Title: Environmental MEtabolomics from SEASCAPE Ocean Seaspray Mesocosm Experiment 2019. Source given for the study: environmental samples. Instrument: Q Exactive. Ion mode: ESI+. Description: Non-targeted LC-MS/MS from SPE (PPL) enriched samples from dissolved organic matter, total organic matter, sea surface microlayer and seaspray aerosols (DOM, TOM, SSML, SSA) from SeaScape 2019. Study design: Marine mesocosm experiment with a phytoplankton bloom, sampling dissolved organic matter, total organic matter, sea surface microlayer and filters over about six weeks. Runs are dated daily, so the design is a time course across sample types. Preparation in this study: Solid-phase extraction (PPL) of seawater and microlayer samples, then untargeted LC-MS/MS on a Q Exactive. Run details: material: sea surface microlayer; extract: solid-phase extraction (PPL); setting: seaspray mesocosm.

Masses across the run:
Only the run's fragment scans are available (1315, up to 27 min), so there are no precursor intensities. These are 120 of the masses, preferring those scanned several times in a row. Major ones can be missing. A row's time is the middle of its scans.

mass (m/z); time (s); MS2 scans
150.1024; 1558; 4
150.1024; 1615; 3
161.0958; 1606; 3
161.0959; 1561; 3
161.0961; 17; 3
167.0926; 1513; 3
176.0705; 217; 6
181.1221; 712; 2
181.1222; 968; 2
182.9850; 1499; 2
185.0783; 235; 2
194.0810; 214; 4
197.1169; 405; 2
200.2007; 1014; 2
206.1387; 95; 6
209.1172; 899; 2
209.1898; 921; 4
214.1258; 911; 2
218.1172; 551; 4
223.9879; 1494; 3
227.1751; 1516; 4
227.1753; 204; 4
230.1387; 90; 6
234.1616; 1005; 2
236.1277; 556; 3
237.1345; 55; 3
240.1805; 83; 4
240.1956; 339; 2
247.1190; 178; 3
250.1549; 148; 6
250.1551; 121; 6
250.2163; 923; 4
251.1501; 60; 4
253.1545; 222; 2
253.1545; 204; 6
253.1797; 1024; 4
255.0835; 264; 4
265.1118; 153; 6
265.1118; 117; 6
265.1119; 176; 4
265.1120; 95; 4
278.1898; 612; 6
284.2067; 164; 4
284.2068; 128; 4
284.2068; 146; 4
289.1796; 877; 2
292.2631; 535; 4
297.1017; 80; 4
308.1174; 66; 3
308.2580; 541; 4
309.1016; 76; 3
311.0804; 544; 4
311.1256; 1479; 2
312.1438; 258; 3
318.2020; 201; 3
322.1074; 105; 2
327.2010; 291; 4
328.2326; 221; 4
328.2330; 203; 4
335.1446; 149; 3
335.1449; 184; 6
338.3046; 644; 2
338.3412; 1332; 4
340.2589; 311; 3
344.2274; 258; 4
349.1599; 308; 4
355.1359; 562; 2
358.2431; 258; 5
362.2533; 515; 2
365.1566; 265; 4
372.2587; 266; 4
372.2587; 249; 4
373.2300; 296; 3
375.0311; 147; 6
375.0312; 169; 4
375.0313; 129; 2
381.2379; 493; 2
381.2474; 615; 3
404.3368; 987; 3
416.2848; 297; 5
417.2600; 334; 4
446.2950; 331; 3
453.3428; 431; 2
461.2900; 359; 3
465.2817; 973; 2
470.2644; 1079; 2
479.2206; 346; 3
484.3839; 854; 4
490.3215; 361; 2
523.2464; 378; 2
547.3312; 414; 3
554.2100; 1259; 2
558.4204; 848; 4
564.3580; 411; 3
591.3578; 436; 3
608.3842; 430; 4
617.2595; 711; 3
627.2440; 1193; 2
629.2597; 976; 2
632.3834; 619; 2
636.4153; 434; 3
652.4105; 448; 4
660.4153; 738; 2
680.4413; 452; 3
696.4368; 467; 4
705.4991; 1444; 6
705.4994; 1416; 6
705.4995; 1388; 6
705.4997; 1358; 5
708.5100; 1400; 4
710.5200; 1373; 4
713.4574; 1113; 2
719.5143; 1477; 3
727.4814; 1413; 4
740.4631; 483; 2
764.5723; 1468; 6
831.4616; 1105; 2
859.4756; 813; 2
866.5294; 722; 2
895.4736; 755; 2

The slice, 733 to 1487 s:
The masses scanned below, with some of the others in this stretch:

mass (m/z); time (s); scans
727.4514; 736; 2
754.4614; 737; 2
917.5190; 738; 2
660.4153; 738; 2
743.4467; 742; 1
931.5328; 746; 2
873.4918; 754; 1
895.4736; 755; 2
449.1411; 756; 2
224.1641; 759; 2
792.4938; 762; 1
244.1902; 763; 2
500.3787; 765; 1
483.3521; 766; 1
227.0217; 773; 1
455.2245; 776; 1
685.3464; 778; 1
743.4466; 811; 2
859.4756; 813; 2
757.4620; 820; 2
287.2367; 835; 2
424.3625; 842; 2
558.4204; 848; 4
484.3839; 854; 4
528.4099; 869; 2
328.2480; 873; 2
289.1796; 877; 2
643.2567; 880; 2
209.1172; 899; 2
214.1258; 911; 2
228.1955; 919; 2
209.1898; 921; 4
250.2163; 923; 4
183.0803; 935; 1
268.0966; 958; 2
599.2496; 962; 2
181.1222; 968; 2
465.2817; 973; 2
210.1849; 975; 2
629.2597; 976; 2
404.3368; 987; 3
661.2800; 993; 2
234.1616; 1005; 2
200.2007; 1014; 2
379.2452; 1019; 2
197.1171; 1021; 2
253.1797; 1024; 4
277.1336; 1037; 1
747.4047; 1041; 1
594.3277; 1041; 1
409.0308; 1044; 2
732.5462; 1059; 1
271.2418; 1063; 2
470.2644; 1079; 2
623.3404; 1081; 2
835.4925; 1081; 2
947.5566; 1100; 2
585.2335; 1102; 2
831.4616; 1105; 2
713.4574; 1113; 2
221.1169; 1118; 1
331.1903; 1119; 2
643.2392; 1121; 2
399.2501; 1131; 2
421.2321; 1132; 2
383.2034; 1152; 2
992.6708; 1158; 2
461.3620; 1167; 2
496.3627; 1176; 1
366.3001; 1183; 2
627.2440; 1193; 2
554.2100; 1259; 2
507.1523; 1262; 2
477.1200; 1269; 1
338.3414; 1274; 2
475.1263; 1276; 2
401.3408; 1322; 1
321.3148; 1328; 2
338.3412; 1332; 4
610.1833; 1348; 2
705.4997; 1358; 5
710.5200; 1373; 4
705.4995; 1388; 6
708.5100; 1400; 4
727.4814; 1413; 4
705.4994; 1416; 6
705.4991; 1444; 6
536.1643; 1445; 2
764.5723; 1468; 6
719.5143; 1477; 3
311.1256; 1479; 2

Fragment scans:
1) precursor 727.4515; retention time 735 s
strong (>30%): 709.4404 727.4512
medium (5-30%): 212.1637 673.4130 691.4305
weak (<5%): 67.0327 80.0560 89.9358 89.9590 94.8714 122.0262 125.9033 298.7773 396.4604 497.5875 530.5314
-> C41H63N2O9+; most likely C41H62N2O9 as [M+H]+. No structure assigned. A better scan would help confirm this. Confidence 0.71.

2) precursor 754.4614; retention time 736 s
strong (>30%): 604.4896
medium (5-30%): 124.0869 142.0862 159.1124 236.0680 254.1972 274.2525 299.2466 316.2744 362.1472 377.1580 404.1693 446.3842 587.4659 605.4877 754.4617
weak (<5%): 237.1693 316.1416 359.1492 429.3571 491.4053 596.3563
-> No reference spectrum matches. Formula: undetermined. Fragments with one fitting formula: 159.1124 C7H15N2O2+, 142.0862 C7H12NO2+, 124.0869 C6H10N3+.

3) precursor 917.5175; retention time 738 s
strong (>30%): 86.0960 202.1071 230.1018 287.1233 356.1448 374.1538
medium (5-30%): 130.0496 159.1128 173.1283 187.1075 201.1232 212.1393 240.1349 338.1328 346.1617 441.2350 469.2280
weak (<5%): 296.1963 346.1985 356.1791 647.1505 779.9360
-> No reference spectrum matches. Formula: undetermined. Fragments with one fitting formula: 173.1283 C8H17N2O2+, 159.1128 C7H15N2O2+, 130.0496 C5H8NO3+, 86.0960 C5H12N+.

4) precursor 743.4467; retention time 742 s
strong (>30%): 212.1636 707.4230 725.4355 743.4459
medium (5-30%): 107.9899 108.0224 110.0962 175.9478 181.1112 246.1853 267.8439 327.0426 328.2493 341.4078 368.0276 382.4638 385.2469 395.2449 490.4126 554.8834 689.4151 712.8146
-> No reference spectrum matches. Tentative formulas, best first: C41H63N2O10+, score 0.68. If right, neutral C41H62N2O10, [M+H]+. Precursor loses H2O to 725.4355, 3 H2O to 689.4151. Fragments with one fitting formula: 110.0962 C7H12N+.

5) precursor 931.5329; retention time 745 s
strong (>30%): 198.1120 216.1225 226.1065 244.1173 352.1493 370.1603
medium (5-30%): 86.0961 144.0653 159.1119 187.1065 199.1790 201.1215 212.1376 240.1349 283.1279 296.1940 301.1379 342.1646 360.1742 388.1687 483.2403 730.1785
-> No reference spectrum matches. Formula: undetermined. Fragments with one fitting formula: 144.0653 C6H10NO3+, 86.0961 C5H12N+.

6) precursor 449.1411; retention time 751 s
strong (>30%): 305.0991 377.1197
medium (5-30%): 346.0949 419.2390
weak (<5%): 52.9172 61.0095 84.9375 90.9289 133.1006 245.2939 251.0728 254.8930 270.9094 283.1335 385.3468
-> Tentative composition C20H26NaO10+. This ion alone may not settle the call. Confidence 0.67.

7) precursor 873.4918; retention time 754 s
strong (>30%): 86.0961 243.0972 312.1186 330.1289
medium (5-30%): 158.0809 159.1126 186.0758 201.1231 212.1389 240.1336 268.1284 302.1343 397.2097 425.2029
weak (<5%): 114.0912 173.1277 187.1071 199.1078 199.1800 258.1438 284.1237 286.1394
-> Tentative composition C39H69N8O14+. Confidence 0.56.

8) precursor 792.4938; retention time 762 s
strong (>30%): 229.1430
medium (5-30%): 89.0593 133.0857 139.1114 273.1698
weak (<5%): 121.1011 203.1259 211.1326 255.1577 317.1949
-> C36H74NO17+; most likely C36H70O17 as [M+NH4]+. No structure assigned. Confidence 0.80.

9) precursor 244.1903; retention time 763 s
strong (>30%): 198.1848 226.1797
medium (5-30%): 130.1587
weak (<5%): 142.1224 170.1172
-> [M+H]+ of C13H25NO3; best candidate, uncertain: 5-(dibutylamino)-5-oxopentanoic acid, CCCCN(CCCC)C(=O)CCCC(=O)O. Confidence 0.52. Class: Fatty Acyls.
Possible structures for C13H25NO3 [M+H]+ (probability): 5-(dibutylamino)-5-oxopentanoic acid, CCCCN(CCCC)C(=O)CCCC(=O)O: 52%; 5-[bis(2-methylpropyl)amino]-5-oxopentanoic acid, CC(C)CN(CC(C)C)C(=O)CCCC(=O)O: 5%; not listed: 43%

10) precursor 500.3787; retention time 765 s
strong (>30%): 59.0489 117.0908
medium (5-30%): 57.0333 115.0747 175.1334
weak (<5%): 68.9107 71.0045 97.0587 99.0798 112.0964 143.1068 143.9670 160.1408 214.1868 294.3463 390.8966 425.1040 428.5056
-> Likely PPG (8), CC(O)COC(C)COC(C)COC(C)COC(C)COC(C)COC(C)COC(C)CO (C24H50O9, [M+NH4]+). Confidence 0.71. Class: Organooxygen compounds.
Possible structures for C24H50O9 [M+NH4]+ (probability): PPG (8), CC(O)COC(C)COC(C)COC(C)COC(C)COC(C)COC(C)COC(C)CO: 71%; CC(O)COC(C)COC(C)COC(C)COCC(C)OCC(C)OCC(C)OCC(C)O: 6%; not listed: 23%

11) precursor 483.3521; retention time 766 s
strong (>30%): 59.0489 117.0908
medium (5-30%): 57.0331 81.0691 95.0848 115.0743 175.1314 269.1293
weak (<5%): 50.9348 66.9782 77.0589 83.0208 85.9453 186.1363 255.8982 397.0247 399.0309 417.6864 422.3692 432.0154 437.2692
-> Elutes with scan 10, and together they fit one molecule, C24H50O9, as [M+NH4]+ there and [M+H]+ here. Likely PPG (8), CC(O)COC(C)COC(C)COC(C)COC(C)COC(C)COC(C)COC(C)CO (C24H50O9, [M+H]+). Confidence 0.75. Class: Organooxygen compounds. A better scan would help confirm this.
Possible structures for C24H50O9 [M+H]+ (probability): PPG (8), CC(O)COC(C)COC(C)COC(C)COC(C)COC(C)COC(C)COC(C)CO: 75%; CC(O)COC(C)COC(C)COC(C)COCC(C)OCC(C)OCC(C)OCC(C)O: 3%; not listed: 22%

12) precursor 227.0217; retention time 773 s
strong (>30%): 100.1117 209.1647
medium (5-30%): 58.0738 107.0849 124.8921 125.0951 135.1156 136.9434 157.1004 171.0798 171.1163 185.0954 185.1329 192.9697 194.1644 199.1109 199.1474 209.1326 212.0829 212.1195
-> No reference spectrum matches. Formula: undetermined.

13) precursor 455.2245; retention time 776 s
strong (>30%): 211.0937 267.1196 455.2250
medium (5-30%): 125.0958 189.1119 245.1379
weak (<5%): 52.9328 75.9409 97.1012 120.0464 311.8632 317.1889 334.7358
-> Tentative composition C21H36NaO9+.

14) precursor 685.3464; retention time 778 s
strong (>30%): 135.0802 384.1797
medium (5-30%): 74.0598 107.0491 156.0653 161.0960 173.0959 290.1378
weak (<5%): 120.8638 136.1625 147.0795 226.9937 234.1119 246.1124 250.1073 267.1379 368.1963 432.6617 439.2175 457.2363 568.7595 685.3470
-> C40H49N2O8+; most likely C40H48N2O8 as [M+H]+. No structure assigned. Confidence 0.87.
Possible structures for C40H48N2O8 [M+H]+ (probability): CC(C)(c1ccc(O)cc1)c1ccc(OCC(O)CNC(=O)CCC(=O)NCC(O)COc2ccc(C(C)(C)c3ccc(O)cc3)cc2)cc1 (in silico): 22%; not listed: 78%

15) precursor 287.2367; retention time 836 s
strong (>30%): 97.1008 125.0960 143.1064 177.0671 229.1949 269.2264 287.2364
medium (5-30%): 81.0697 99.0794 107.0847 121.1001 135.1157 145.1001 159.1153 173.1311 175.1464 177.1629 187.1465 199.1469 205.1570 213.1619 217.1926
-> The ion is C20H31O+. Confidence 1.00.

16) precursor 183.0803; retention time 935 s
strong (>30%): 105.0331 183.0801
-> C13H11O+; most likely C13H10O as [M+H]+. No structure assigned. Confidence 0.76.
Possible structures for C13H10O [M+H]+ (probability): Benzophenone, O=C(c1ccccc1)c1ccccc1: 22%; not listed: 78%

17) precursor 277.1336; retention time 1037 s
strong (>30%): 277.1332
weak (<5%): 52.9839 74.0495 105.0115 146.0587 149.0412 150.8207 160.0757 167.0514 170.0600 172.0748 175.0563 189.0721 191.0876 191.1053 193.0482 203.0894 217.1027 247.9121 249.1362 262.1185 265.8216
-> Tentative composition C18H17N2O+. A better scan would help confirm this.

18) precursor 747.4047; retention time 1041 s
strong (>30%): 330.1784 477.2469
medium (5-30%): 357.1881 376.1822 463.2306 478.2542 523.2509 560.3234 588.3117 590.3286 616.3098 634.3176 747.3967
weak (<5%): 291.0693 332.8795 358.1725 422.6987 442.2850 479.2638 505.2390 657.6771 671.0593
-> C38H56N6NaO8+; most likely C38H56N6O8 as [M+Na]+. No structure assigned. Confidence 0.83.

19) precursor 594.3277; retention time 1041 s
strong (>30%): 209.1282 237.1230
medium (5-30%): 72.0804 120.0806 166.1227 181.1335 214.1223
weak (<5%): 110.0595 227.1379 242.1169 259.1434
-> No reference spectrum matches. Formula: undetermined. Fragments with one fitting formula: 166.1227 C10H16NO+, 120.0806 C8H10N+, 72.0804 C4H10N+.

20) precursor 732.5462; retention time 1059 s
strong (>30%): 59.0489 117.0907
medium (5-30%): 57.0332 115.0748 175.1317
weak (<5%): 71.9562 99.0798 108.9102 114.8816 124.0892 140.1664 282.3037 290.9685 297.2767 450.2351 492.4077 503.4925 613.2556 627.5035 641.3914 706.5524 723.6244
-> C36H74O13, seen as [M+NH4]+; assigned to PPG (12), CC(O)COC(C)COC(C)COC(C)COC(C)COC(C)COC(C)COC(C)COC(C)COC(C)COC(C)COC(C)CO. Confidence 0.92. Class: Organooxygen compounds.
Possible structures for C36H74O13 [M+NH4]+ (probability): PPG (12), CC(O)COC(C)COC(C)COC(C)COC(C)COC(C)COC(C)COC(C)COC(C)COC(C)COC(C)COC(C)CO: 92%; not listed: 8%

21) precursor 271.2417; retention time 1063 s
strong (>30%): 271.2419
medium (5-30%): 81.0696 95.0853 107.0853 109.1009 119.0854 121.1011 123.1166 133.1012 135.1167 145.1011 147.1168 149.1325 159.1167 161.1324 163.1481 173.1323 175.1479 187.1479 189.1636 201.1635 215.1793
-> The ion is C20H31+. Confidence 1.00.

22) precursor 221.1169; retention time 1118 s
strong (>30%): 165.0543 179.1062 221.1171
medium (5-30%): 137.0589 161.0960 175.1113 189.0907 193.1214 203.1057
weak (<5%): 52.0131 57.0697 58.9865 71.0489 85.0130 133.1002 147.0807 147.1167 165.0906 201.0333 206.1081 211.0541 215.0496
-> The ion is C13H17O3+. Confidence 1.00.

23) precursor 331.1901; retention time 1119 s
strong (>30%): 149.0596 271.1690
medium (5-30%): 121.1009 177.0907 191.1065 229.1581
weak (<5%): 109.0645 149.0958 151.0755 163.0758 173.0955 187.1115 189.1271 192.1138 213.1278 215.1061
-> The ion is C20H27O4+. Confidence 1.00.

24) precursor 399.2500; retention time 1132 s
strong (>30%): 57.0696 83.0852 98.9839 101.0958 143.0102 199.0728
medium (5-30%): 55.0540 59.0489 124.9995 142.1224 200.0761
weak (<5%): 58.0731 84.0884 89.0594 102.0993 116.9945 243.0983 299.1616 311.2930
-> Level 2: Tri(butoxyethyl)phosphate | C18H39O7P | [M+H]+ | CCCCOCCOP(=O)(OCCOCCCC)OCCOCCCC

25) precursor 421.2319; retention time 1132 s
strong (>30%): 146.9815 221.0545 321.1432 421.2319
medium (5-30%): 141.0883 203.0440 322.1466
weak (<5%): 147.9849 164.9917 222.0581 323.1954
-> Elutes with scan 24, and the two masses fit one molecule, C18H39O7P, as [M+H]+ there and [M+Na]+ here. So this ion is probably C18H39NaO7P+.
Possible structures for C18H39O7P [M+Na]+ (probability): Tri(butoxyethyl)phosphate, CCCCOCCOP(=O)(OCCOCCCC)OCCOCCCC: 17%; not listed: 83%

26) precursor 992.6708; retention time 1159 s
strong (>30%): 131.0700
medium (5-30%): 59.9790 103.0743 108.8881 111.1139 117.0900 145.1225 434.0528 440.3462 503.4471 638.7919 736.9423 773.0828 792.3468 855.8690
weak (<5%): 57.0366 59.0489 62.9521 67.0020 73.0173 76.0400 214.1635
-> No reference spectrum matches. Formula: undetermined. Fragments with one fitting formula: 145.1225 C8H17O2+, 131.0700 C6H11O3+.

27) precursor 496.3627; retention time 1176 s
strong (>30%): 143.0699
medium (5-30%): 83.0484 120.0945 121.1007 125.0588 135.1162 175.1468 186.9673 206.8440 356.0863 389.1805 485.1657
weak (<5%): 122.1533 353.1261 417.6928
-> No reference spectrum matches. Tentative formulas, best first: C28H50NO6+, score 0.60. If right, neutral C28H49NO6, [M+H]+. Fragments with one fitting formula: 143.0699 C7H11O3+, 135.1162 C10H15+, 121.1007 C9H13+.

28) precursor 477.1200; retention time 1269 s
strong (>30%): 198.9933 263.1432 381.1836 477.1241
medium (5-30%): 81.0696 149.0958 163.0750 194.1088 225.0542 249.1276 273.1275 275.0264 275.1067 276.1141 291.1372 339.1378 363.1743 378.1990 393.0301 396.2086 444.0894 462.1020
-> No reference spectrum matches. Formula: undetermined. Fragments with one fitting formula: 149.0958 C10H13O+, 81.0696 C6H9+.

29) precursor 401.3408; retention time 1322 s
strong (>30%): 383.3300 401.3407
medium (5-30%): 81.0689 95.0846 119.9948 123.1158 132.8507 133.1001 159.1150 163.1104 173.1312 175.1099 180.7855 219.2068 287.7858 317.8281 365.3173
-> C27H45O2+; most likely C27H44O2 as [M+H]+. No structure assigned.

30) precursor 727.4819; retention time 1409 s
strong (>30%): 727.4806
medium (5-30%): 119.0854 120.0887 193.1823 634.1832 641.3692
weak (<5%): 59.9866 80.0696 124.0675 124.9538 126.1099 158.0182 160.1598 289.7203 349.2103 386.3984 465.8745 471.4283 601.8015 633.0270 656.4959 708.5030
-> Tentative composition C45H69NaO4P+. This ion alone may not settle the call.

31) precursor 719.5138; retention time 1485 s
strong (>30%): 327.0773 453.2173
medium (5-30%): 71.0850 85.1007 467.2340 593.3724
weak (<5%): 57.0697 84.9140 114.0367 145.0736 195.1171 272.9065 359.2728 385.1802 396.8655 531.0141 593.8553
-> Tentative composition C46H72O4P+. Confidence 0.73.

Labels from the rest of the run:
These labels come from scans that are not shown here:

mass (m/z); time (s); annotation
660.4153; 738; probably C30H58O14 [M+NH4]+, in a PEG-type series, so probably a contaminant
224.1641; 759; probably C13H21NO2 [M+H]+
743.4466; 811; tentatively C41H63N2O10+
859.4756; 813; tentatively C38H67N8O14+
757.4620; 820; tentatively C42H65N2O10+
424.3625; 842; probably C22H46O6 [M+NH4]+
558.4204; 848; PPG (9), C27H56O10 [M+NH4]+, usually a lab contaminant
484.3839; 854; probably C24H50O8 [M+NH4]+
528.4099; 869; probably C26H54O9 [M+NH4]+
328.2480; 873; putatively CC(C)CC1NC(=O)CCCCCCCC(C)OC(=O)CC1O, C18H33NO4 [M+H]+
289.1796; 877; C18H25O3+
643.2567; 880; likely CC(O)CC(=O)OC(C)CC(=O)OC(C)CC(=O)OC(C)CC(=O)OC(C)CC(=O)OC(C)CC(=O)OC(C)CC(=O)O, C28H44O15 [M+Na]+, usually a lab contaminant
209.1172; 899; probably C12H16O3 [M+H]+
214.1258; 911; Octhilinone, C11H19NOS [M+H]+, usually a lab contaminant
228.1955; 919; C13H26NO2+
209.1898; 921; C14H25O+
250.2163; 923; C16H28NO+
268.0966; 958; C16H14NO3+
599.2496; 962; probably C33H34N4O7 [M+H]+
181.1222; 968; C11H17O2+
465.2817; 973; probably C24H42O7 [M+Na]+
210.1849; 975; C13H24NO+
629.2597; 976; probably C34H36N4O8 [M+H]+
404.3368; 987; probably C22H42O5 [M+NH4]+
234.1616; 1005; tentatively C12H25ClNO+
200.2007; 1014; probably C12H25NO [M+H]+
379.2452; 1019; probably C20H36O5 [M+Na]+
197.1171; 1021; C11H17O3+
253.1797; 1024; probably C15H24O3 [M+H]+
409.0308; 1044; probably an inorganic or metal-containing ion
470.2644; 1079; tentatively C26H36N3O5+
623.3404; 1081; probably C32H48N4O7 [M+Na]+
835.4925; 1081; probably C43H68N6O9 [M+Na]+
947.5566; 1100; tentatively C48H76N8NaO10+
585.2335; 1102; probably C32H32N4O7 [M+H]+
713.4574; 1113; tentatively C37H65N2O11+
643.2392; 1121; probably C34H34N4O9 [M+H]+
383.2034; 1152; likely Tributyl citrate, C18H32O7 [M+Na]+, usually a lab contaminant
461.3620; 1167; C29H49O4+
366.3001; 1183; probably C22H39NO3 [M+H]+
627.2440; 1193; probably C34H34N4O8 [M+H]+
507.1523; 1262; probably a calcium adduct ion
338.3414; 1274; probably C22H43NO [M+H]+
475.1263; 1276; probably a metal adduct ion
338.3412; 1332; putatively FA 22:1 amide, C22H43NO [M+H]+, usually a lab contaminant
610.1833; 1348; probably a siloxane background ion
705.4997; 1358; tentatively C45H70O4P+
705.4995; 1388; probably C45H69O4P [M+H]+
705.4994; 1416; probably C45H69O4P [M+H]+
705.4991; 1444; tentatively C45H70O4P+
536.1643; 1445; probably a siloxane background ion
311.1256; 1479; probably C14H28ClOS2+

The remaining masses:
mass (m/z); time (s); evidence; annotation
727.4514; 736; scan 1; probably C41H62N2O9 [M+H]+
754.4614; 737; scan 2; unknown
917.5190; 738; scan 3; unknown
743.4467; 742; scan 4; unknown
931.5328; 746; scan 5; unknown
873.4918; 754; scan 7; tentatively C39H69N8O14+
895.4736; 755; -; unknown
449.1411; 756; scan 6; tentatively C20H26NaO10+
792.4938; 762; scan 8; probably C36H70O17 [M+NH4]+, in a PEG-type series, so probably a contaminant
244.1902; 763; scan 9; tentatively 5-(dibutylamino)-5-oxopentanoic acid, C13H25NO3 [M+H]+
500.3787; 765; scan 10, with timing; probably [M+NH4]+ of the molecule that gives 483.3521 (likely PPG (8)), usually a lab contaminant
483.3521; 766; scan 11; likely PPG (8), C24H50O9 [M+H]+, usually a lab contaminant
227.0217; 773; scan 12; unknown
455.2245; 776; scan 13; tentatively C21H36NaO9+
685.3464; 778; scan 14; probably C40H48N2O8 [M+H]+
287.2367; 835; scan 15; C20H31O+
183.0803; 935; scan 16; probably C13H10O [M+H]+
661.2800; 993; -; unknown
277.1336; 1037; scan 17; tentatively C18H17N2O+
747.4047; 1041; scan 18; probably C38H56N6O8 [M+Na]+
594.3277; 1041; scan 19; unknown
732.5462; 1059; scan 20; PPG (12), C36H74O13 [M+NH4]+, usually a lab contaminant
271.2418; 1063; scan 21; C20H31+
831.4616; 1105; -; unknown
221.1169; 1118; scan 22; C13H17O3+
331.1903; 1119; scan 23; C20H27O4+
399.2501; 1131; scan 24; putatively Tri(butoxyethyl)phosphate, C18H39O7P [M+H]+, usually a lab contaminant
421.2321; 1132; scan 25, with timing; probably [M+Na]+ of the molecule that gives 399.2501 (putatively Tri(butoxyethyl)phosphate), usually a lab contaminant
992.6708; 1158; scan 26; unknown
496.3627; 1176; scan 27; unknown
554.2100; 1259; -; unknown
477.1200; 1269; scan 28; unknown
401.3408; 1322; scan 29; probably C27H44O2 [M+H]+
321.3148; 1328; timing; probably [M+H-NH3]+ of the molecule that gives 338.3412 (putatively FA 22:1 amide), usually a lab contaminant
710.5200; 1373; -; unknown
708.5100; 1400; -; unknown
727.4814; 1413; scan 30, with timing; probably [M+Na]+ of the molecule that gives 705.4994 (C45H69O4P)
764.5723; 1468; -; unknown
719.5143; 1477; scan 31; tentatively C46H72O4P+

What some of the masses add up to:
- At 766 s, 2 masses probably come from one molecule, likely PPG (8) (C24H50O9), usually a lab contaminant: 483.3521 [M+H]+ and 500.3787 [M+NH4]+.
- At 1131 s, 2 masses probably come from one molecule, putatively Tri(butoxyethyl)phosphate (C18H39O7P), usually a lab contaminant: 399.2501 [M+H]+ and 421.2321 [M+Na]+.
- At 1332 s, 2 masses probably come from one molecule, putatively FA 22:1 amide (C22H43NO), usually a lab contaminant: 338.3412 [M+H]+ and 321.3148 [M+H-NH3]+.
- At 1416 s, 2 masses probably come from one molecule, C45H69O4P: 705.4994 [M+H]+ and 727.4814 [M+Na]+.